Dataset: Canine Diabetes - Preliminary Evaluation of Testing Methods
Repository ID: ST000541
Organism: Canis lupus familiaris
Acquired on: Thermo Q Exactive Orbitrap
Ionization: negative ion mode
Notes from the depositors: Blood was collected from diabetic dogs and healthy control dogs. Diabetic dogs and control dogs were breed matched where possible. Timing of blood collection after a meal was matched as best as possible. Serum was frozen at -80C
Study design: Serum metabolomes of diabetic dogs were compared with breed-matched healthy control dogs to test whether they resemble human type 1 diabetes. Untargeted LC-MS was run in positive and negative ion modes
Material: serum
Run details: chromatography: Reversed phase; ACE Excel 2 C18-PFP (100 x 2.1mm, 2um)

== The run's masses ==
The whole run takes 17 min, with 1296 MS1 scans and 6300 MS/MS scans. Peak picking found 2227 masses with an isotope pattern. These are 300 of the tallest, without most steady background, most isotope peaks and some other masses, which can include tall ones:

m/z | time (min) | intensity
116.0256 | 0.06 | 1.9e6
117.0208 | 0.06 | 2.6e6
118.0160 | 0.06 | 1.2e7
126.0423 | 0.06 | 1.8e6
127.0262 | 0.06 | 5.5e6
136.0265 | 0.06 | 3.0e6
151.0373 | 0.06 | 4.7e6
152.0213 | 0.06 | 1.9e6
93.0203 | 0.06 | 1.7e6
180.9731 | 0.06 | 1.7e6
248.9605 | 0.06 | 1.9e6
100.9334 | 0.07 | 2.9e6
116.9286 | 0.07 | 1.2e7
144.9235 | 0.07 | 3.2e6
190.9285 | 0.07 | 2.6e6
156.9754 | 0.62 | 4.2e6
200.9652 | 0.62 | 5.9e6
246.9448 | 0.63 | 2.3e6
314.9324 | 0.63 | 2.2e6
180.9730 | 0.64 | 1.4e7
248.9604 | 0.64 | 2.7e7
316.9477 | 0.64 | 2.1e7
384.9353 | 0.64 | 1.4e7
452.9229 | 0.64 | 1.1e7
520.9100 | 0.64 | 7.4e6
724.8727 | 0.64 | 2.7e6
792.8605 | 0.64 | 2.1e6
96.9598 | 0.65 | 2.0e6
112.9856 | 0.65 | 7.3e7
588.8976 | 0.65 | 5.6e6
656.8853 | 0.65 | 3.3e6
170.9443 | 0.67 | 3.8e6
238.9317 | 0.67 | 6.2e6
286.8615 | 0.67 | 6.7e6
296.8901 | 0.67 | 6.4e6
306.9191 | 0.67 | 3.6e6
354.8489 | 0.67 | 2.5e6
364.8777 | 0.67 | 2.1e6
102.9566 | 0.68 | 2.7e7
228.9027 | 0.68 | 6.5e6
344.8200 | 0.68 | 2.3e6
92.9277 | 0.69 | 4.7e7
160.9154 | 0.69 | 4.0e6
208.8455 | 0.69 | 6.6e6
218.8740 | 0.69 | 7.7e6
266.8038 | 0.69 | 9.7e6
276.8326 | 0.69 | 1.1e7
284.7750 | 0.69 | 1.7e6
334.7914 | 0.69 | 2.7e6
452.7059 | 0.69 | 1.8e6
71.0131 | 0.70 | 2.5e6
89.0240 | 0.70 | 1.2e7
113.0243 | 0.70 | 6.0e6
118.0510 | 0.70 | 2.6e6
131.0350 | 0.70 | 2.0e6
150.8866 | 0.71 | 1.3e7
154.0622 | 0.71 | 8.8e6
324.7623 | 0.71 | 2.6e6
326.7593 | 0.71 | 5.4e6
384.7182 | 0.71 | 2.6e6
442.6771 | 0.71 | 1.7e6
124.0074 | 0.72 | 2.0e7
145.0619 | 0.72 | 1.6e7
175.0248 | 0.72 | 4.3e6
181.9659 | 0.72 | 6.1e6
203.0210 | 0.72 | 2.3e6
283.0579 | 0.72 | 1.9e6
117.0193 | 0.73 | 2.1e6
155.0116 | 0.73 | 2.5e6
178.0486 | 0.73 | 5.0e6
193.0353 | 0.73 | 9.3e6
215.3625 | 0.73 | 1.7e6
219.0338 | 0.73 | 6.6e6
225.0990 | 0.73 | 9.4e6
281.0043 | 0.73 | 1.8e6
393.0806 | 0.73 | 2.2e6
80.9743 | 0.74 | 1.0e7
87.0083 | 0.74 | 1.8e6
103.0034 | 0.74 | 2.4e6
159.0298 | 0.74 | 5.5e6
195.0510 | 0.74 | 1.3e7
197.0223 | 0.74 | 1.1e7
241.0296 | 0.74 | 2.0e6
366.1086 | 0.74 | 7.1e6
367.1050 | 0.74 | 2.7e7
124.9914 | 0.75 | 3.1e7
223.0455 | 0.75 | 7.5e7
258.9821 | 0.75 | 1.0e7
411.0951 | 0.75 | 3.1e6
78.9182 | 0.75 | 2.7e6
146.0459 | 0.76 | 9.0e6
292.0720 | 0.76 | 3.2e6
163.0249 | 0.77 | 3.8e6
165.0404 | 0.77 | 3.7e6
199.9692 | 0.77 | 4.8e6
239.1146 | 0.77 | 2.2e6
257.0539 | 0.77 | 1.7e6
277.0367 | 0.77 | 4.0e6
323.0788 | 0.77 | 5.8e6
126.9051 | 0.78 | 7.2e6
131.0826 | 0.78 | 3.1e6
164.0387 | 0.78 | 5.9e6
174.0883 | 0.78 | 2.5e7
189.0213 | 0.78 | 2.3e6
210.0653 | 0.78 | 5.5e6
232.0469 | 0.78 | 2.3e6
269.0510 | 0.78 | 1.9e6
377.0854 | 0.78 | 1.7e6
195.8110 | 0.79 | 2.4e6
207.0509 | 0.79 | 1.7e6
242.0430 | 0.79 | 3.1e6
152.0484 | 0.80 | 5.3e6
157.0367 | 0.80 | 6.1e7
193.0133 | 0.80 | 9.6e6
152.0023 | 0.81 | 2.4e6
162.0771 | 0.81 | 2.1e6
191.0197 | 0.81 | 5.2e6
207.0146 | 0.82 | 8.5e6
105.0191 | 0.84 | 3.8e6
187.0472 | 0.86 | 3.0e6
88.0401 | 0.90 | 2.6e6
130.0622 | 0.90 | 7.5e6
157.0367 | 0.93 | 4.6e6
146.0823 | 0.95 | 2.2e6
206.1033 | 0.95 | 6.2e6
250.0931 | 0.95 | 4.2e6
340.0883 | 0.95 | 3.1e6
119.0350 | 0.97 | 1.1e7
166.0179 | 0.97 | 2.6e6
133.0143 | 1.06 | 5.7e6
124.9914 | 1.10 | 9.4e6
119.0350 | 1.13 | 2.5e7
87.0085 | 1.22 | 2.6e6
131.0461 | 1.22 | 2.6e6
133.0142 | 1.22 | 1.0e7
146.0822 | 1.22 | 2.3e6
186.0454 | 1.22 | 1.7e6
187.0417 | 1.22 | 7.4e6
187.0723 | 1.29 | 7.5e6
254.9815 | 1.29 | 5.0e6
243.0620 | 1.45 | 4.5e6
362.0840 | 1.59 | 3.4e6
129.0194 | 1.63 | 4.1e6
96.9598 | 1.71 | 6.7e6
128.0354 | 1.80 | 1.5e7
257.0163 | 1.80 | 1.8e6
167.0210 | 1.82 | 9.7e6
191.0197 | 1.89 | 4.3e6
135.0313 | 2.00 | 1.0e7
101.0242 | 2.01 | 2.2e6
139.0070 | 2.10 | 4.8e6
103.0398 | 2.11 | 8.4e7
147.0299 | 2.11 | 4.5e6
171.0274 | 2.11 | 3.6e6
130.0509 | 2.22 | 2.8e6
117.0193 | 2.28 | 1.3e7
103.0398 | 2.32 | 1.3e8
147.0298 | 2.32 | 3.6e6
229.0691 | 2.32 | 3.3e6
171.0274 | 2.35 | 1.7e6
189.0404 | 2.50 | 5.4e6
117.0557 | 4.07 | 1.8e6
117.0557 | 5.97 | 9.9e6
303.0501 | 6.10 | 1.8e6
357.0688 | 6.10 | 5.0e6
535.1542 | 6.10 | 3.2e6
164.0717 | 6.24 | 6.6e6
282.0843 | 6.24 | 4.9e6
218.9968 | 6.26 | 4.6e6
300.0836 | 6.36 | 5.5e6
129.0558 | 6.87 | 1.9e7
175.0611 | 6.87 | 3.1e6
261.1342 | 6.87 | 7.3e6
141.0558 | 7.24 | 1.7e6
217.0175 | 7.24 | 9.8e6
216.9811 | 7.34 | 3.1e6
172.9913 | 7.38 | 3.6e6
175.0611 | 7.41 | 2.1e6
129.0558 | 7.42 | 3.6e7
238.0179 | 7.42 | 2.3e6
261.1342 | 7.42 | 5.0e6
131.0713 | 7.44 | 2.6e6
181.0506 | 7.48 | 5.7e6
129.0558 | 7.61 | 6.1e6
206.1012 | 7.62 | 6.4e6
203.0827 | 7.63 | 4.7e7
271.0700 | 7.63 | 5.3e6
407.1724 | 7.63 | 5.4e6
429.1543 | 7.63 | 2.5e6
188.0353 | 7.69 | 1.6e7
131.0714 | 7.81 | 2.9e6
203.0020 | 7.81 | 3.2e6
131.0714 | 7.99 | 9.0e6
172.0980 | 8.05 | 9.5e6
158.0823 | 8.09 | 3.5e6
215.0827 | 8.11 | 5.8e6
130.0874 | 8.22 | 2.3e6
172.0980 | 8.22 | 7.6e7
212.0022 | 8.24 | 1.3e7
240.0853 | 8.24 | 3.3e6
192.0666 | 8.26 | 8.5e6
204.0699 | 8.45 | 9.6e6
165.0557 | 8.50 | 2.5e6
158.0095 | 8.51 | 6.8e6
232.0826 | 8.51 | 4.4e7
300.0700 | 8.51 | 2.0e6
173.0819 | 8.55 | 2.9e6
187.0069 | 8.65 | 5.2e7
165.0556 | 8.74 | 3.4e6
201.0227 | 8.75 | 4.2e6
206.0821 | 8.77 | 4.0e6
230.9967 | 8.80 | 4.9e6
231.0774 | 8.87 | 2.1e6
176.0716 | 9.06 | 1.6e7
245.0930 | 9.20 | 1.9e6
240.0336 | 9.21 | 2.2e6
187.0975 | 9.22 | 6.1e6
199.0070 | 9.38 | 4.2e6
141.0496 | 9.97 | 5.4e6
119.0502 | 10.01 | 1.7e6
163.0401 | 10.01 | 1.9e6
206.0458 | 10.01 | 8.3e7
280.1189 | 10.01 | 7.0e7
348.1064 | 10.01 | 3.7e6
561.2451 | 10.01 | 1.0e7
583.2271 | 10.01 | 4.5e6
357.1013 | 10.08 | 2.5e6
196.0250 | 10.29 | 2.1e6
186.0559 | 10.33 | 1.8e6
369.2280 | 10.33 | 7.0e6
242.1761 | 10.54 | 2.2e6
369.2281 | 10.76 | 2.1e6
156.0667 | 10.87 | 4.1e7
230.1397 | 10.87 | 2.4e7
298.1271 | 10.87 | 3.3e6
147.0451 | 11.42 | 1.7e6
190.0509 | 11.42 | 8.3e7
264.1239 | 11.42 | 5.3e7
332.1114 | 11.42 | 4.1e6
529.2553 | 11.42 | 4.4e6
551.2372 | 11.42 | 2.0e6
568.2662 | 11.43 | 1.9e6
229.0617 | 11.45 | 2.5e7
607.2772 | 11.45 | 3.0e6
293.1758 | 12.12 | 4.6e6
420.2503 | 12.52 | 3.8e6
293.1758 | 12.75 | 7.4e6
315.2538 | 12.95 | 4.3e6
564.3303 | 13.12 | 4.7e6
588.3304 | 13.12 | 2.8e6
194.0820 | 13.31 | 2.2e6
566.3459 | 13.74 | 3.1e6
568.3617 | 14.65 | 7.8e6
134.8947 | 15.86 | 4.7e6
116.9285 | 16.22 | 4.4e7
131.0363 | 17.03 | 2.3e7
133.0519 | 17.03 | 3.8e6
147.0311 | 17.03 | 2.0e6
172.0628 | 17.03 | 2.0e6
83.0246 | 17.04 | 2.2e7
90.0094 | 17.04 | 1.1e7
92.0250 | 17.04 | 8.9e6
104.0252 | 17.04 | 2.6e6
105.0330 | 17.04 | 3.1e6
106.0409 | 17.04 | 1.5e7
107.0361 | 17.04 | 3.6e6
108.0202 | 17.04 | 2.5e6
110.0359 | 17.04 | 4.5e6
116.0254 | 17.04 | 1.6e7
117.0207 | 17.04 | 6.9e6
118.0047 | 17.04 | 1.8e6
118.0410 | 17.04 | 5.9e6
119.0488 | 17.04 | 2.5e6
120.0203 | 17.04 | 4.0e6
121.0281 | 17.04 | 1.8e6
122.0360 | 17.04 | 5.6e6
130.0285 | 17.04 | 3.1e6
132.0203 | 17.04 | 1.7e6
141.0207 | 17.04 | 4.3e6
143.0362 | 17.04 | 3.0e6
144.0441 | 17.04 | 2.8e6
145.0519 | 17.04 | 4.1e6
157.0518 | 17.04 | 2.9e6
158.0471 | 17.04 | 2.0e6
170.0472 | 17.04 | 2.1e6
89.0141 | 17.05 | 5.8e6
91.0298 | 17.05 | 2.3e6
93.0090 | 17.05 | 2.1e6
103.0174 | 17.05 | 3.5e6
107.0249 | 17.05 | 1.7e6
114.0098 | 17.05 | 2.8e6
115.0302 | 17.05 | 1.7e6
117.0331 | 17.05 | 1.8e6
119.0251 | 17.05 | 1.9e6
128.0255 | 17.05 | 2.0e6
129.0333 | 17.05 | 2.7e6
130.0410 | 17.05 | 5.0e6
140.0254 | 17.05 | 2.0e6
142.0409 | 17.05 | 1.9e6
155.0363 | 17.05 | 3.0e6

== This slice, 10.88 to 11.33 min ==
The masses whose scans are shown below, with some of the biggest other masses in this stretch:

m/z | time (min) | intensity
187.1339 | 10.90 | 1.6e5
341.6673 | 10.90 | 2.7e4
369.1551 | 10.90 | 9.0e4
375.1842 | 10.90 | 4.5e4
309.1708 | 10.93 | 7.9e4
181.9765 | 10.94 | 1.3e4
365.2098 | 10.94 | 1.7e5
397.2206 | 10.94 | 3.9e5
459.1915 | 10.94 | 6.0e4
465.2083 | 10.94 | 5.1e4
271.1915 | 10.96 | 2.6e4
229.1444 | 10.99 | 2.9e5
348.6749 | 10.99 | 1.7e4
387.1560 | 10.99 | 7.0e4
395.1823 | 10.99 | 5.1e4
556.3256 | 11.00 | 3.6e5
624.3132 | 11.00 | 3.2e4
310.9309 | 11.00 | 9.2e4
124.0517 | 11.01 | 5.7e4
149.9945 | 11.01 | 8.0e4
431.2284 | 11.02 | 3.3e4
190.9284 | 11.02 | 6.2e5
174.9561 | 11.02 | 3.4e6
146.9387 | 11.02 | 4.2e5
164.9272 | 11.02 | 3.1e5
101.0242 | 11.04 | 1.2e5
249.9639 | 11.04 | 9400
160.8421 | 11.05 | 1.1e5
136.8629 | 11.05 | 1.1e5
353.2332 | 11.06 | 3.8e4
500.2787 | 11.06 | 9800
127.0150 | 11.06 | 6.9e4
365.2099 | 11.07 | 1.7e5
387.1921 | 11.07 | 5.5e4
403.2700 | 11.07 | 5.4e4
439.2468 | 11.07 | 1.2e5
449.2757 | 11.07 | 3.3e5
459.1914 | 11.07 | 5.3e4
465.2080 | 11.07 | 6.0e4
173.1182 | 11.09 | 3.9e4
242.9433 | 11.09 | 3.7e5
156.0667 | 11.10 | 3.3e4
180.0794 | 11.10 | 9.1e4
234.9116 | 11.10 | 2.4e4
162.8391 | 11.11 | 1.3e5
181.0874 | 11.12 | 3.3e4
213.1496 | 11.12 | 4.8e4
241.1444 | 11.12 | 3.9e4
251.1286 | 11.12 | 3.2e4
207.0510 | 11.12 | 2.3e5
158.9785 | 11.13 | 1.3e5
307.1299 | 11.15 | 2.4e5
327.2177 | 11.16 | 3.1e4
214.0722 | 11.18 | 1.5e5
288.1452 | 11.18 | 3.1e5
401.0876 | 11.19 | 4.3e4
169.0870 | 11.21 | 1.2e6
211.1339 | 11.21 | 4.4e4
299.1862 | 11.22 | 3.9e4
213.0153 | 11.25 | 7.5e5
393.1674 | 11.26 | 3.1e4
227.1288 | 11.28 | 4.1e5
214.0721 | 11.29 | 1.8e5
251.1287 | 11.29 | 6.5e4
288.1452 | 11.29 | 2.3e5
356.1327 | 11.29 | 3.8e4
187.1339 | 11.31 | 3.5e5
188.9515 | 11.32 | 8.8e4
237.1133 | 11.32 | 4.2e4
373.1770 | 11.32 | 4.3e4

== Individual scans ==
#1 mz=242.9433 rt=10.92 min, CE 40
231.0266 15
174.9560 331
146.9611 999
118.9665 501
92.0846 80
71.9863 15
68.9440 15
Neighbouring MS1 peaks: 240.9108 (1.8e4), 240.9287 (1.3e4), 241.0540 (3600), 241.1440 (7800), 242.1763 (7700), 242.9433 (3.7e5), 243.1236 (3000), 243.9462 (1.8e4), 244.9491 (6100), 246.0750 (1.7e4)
Reads as inorganic or metal-containing ion. (p = 0.80)

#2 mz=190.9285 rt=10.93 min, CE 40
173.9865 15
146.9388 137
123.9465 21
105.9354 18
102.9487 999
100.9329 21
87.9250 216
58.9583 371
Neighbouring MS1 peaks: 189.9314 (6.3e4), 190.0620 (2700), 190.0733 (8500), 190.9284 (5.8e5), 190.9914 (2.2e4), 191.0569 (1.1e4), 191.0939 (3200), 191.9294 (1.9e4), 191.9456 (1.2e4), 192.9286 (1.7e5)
Reads as inorganic or metal-containing ion. (p = 0.80)

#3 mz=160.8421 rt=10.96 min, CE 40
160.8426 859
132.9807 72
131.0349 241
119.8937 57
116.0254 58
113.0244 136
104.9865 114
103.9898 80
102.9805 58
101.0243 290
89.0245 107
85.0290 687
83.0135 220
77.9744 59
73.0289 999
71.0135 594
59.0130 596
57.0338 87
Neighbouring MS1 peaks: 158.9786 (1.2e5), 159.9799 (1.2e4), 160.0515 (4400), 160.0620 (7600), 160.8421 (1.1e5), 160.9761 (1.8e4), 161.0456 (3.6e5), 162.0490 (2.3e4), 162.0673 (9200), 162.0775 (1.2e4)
No confident match or formula. The spectrum may be mixed.

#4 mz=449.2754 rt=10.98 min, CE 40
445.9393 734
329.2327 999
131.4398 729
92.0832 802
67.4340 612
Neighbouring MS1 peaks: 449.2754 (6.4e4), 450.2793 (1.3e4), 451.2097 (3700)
Best ion formula, uncertain: C22H41O9-. Some main peaks are unassigned, so the spectrum may be mixed.

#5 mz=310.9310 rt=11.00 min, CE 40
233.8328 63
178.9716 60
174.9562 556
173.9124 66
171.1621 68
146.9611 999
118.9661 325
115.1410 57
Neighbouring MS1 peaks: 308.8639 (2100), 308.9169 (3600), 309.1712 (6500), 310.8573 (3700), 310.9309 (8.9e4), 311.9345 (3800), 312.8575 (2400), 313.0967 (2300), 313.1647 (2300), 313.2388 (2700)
Reads as inorganic or metal-containing ion. This scan alone may not settle the call. (p = 0.78)

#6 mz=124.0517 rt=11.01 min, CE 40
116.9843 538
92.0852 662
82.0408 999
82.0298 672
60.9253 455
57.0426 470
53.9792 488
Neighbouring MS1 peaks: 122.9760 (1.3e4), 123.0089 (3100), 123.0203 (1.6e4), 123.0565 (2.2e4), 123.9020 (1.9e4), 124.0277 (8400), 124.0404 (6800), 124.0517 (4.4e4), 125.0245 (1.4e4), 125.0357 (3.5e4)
C5H6N3O-; most likely C5H7N3O as [M-H]-. No structure assigned.

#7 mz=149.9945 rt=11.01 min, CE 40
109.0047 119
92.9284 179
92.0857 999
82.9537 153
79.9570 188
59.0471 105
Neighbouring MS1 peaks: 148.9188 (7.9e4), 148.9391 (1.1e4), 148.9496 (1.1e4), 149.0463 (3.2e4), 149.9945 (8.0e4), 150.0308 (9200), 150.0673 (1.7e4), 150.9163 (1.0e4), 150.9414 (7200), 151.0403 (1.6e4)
Reads as inorganic or metal-containing ion. (p = 0.80)

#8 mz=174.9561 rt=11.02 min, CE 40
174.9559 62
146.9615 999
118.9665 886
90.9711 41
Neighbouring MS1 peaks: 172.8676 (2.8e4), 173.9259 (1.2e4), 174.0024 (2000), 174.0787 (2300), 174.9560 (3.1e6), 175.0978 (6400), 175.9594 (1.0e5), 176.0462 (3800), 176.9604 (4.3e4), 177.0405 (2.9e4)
Probably not a sample metabolite as such: calcium adduct ion, CaC3H3O6-. (p = 0.89)

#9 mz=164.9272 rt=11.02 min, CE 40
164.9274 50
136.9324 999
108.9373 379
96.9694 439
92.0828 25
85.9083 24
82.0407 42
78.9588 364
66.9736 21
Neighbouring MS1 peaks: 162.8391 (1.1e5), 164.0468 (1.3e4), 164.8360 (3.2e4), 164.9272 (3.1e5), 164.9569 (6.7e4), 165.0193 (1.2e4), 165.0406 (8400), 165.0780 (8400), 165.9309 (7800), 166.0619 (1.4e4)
Reads as inorganic or metal-containing ion. (p = 0.80)

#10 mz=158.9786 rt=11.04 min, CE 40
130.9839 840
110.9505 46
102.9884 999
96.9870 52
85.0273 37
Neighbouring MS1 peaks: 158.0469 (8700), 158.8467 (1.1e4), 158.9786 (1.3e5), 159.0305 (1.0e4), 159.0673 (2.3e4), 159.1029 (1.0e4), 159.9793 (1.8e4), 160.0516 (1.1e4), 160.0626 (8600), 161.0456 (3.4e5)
Probably not a sample metabolite as such: magnesium adduct ion, MgC3H3O6-. This scan alone may not settle the call. (p = 0.84)

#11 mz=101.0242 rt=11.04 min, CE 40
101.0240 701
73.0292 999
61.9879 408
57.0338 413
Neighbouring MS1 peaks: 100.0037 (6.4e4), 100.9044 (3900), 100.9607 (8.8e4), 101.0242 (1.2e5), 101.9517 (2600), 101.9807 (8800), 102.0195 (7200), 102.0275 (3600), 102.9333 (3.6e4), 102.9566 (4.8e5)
Best ion formula, uncertain: C4H5O3-. (p = 0.79).
Peak formulas, by exact mass:
101.0240 C4H5O3- precursor
73.0292 C3H5O2- (loss of CO)
57.0338 C3H5O- (loss of CO2)

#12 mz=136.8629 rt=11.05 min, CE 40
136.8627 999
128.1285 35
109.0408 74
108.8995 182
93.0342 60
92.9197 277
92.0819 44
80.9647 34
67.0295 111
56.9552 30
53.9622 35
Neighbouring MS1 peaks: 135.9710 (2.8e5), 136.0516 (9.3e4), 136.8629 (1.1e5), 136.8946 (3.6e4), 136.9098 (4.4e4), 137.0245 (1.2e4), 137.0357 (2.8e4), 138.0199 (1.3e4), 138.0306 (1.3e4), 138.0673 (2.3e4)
Reads as inorganic or metal-containing ion. (p = 0.80) The spectrum may be mixed.

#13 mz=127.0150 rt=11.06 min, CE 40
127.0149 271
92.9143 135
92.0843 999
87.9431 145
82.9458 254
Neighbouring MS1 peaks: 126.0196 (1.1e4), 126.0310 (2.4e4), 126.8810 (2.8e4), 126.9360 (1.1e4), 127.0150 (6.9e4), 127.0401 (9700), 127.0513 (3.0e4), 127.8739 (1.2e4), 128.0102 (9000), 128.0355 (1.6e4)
Best ion formula, uncertain: C4H3N2O3-. Some main peaks are unassigned, so the spectrum may be mixed. The spectrum may be mixed.

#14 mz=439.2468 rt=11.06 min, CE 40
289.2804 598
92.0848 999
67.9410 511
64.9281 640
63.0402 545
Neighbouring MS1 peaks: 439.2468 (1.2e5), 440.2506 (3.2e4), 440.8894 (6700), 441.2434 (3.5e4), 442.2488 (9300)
Elutes with scan 4, and the two masses fit one molecule, C21H40O7, as [M+HCOO]- there and [M+Cl]- here. The ion is then C21H40ClO7-.

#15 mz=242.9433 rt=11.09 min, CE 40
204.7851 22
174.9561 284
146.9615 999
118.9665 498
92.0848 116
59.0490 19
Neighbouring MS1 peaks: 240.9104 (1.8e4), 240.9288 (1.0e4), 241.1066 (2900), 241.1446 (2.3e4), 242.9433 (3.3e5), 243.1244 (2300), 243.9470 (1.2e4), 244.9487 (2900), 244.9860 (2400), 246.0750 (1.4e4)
Reads as inorganic or metal-containing ion. (p = 0.80)

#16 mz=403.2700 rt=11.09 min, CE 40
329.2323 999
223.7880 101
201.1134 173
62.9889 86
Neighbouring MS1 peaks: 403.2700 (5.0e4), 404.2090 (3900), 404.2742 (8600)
Elutes with scan 4, and together they fit one molecule, C21H40O7, as [M+HCOO]- there and [M-H]- here. That would make the ion C21H39O7-.

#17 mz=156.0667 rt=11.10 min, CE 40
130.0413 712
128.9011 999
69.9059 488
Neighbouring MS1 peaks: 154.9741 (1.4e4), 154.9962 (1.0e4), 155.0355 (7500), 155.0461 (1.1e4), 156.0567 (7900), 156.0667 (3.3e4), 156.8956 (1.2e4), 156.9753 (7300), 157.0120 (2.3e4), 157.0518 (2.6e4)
Best ion formula, uncertain: C7H10NO3-. Some main peaks are unassigned, so the spectrum may be mixed.

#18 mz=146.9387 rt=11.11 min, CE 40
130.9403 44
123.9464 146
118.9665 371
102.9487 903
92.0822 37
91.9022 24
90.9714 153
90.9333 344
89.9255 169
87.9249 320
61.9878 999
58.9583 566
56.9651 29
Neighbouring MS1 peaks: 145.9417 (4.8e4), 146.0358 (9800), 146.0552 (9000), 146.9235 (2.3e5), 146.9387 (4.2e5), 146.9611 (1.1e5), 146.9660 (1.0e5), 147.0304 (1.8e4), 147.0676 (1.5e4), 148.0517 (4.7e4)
Reads as inorganic or metal-containing ion. (p = 0.80) The spectrum may be mixed.

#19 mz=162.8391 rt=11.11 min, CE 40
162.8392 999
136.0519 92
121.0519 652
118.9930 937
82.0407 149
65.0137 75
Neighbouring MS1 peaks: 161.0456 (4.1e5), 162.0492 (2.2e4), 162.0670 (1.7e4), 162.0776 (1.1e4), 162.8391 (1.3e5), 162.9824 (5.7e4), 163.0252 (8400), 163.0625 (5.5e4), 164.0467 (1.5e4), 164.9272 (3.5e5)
Unassigned. The spectrum may be mixed.

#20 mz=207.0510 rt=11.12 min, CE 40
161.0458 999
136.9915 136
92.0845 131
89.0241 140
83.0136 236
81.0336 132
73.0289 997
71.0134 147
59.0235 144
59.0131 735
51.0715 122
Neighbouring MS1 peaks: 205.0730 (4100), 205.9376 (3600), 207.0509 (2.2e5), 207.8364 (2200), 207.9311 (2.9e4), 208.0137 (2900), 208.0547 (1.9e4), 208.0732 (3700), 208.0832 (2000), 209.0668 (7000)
The ion is C7H11O7-. (p = 1.00).
Peak formulas, by exact mass:
161.0458 C6H9O5- (loss of CH2O2)
89.0241 C3H5O3-
83.0136 C4H3O2-
73.0289 C3H5O2-
71.0134 C3H3O2-
59.0131 C2H3O2-

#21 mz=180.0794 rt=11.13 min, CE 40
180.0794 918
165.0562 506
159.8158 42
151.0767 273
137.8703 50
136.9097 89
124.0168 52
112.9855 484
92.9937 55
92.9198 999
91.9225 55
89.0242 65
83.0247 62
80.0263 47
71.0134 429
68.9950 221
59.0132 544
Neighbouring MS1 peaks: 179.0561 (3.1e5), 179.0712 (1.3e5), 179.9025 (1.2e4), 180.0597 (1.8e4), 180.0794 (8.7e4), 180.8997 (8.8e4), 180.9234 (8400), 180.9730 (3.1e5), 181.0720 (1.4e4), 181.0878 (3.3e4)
Not annotated.

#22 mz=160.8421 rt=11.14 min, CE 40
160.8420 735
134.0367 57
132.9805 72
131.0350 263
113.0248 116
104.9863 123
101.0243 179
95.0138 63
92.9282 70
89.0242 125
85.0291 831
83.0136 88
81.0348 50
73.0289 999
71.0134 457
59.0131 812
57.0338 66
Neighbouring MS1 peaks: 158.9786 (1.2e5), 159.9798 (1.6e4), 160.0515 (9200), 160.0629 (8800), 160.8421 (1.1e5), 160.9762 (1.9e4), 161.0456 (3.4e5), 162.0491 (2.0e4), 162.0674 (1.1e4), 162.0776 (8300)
No annotation. The spectrum may be mixed.

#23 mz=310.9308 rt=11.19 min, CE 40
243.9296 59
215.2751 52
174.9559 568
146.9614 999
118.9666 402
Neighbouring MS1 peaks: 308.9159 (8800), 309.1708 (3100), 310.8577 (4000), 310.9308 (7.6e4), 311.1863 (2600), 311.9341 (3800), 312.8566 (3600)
Reads as inorganic or metal-containing ion. This scan alone may not settle the call. (p = 0.78)

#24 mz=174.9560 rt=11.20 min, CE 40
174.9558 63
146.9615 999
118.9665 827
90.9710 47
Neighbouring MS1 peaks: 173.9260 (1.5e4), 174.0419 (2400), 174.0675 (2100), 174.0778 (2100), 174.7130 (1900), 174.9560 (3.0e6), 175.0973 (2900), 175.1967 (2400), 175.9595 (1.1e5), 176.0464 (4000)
Probably not a sample metabolite as such: calcium adduct ion, CaC3H3O6-. (p = 0.89)

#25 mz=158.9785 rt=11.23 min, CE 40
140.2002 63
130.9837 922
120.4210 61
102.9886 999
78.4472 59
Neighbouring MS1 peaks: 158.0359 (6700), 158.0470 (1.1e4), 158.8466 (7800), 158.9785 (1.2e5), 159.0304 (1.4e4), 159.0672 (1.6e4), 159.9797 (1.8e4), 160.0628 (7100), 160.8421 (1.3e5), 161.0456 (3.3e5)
Probably not a sample metabolite as such: magnesium adduct ion, MgC3H3O6-. This scan alone may not settle the call. (p = 0.84)

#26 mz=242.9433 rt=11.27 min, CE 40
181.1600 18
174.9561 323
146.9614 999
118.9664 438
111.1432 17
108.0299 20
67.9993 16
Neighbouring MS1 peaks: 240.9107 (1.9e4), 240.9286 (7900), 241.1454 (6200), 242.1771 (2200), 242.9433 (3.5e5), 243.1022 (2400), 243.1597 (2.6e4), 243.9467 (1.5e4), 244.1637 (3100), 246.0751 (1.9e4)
Reads as inorganic or metal-containing ion. (p = 0.80)

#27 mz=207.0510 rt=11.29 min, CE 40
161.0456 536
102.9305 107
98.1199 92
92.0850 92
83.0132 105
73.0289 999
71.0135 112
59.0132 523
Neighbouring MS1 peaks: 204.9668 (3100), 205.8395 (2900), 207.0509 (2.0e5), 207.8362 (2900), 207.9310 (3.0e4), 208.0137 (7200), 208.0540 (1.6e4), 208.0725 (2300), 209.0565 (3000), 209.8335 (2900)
The ion is C7H11O7-. (p = 1.00).
Peak formulas, by exact mass:
161.0456 C6H9O5- (loss of CH2O2)
83.0132 C4H3O2-
73.0289 C3H5O2-
71.0135 C3H3O2-
59.0132 C2H3O2-

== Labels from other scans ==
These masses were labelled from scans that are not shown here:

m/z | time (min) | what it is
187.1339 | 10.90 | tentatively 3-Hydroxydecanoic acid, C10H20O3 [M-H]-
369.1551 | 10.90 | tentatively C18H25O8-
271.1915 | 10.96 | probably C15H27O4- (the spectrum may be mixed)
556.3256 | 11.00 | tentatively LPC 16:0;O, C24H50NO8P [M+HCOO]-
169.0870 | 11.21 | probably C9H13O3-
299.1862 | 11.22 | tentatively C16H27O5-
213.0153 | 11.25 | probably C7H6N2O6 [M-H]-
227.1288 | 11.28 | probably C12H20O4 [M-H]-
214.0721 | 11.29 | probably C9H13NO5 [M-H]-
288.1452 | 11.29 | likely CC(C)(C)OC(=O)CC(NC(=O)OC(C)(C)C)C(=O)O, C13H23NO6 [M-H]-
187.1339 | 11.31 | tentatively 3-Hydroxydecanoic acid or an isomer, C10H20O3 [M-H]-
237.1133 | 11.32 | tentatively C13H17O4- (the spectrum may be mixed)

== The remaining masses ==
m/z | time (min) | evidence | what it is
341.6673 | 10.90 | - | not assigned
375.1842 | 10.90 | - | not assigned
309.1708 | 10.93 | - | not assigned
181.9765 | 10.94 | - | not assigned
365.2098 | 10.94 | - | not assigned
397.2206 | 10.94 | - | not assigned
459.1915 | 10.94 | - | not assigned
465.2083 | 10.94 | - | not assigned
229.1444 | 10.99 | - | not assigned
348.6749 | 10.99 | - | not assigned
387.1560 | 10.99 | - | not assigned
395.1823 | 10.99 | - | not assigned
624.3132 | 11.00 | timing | probably [M+HCOO+HCOONa]- of the molecule that gives 556.3256 (tentatively LPC 16:0;O)
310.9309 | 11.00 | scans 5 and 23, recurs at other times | probably an inorganic or metal-containing ion (perhaps background, or a peak's tail)
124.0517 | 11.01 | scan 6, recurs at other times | probably C5H7N3O [M-H]- (perhaps background, or a peak's tail)
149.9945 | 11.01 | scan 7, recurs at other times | probably an inorganic or metal-containing ion (perhaps background, or a peak's tail)
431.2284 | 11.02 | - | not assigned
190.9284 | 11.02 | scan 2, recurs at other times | probably an inorganic or metal-containing ion (perhaps background, or a peak's tail)
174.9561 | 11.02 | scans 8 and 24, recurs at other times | probably a calcium adduct ion (perhaps background, or a peak's tail)
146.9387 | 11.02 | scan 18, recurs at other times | probably an inorganic or metal-containing ion (perhaps background, or a peak's tail)
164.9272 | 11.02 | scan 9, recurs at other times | probably an inorganic or metal-containing ion (perhaps background, or a peak's tail)
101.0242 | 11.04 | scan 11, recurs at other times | tentatively C4H5O3- (perhaps background, or a peak's tail)
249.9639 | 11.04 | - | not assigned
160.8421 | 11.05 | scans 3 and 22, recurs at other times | not assigned (perhaps background, or a peak's tail)
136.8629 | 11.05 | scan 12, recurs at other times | probably an inorganic or metal-containing ion (perhaps background, or a peak's tail)
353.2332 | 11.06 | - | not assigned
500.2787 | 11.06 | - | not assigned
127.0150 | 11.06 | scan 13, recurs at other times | tentatively C4H3N2O3- (the spectrum may be mixed) (perhaps background, or a peak's tail)
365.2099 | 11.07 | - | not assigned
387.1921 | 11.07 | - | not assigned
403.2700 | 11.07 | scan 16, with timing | probably [M-H]- of the molecule that gives 449.2757 (tentatively C21H40O7)
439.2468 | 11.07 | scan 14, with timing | probably [M+Cl]- of the molecule that gives 449.2757 (tentatively C21H40O7)
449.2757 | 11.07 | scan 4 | tentatively C22H41O9- (the spectrum may be mixed), which with 403.2700 and 439.2468 fits [M+HCOO]- of C21H40O7
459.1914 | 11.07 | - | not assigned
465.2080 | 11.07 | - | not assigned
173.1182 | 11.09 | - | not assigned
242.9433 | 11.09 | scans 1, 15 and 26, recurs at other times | probably an inorganic or metal-containing ion (perhaps background, or a peak's tail)
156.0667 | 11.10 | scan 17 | tentatively C7H10NO3- (the spectrum may be mixed)
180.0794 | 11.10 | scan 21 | not assigned
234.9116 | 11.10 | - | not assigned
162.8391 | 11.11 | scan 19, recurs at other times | not assigned (perhaps background, or a peak's tail)
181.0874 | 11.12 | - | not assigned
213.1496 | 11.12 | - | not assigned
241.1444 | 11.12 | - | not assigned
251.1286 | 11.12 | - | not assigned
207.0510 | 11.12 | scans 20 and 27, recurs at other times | C7H11O7- (perhaps background, or a peak's tail)
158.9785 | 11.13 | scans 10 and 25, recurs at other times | probably a magnesium adduct ion (perhaps background, or a peak's tail)
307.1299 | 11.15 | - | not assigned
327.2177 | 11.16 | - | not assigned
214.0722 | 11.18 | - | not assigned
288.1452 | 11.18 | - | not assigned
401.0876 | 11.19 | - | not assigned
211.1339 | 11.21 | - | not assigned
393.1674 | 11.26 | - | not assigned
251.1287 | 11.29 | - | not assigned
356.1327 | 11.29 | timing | probably [M-H+HCOONa]- of the molecule that gives 288.1452 (likely CC(C)(C)OC(=O)CC(NC(=O)OC(C)(C)C)C(=O)O)
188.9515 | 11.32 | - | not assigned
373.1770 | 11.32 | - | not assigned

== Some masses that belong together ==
- At 11.00 min, 2 masses probably come from one molecule, tentatively LPC 16:0;O (C24H50NO8P): 556.3256 [M+HCOO]- and 624.3132 [M+HCOO+HCOONa]-.
- At 11.07 min, 3 masses probably come from one molecule, C21H40O7: 449.2757 [M+HCOO]-, 403.2700 [M-H]- and 439.2468 [M+Cl]-.
- At 11.29 min, 2 masses probably come from one molecule, likely CC(C)(C)OC(=O)CC(NC(=O)OC(C)(C)C)C(=O)O (C13H23NO6): 288.1452 [M-H]- and 356.1327 [M-H+HCOONa]-.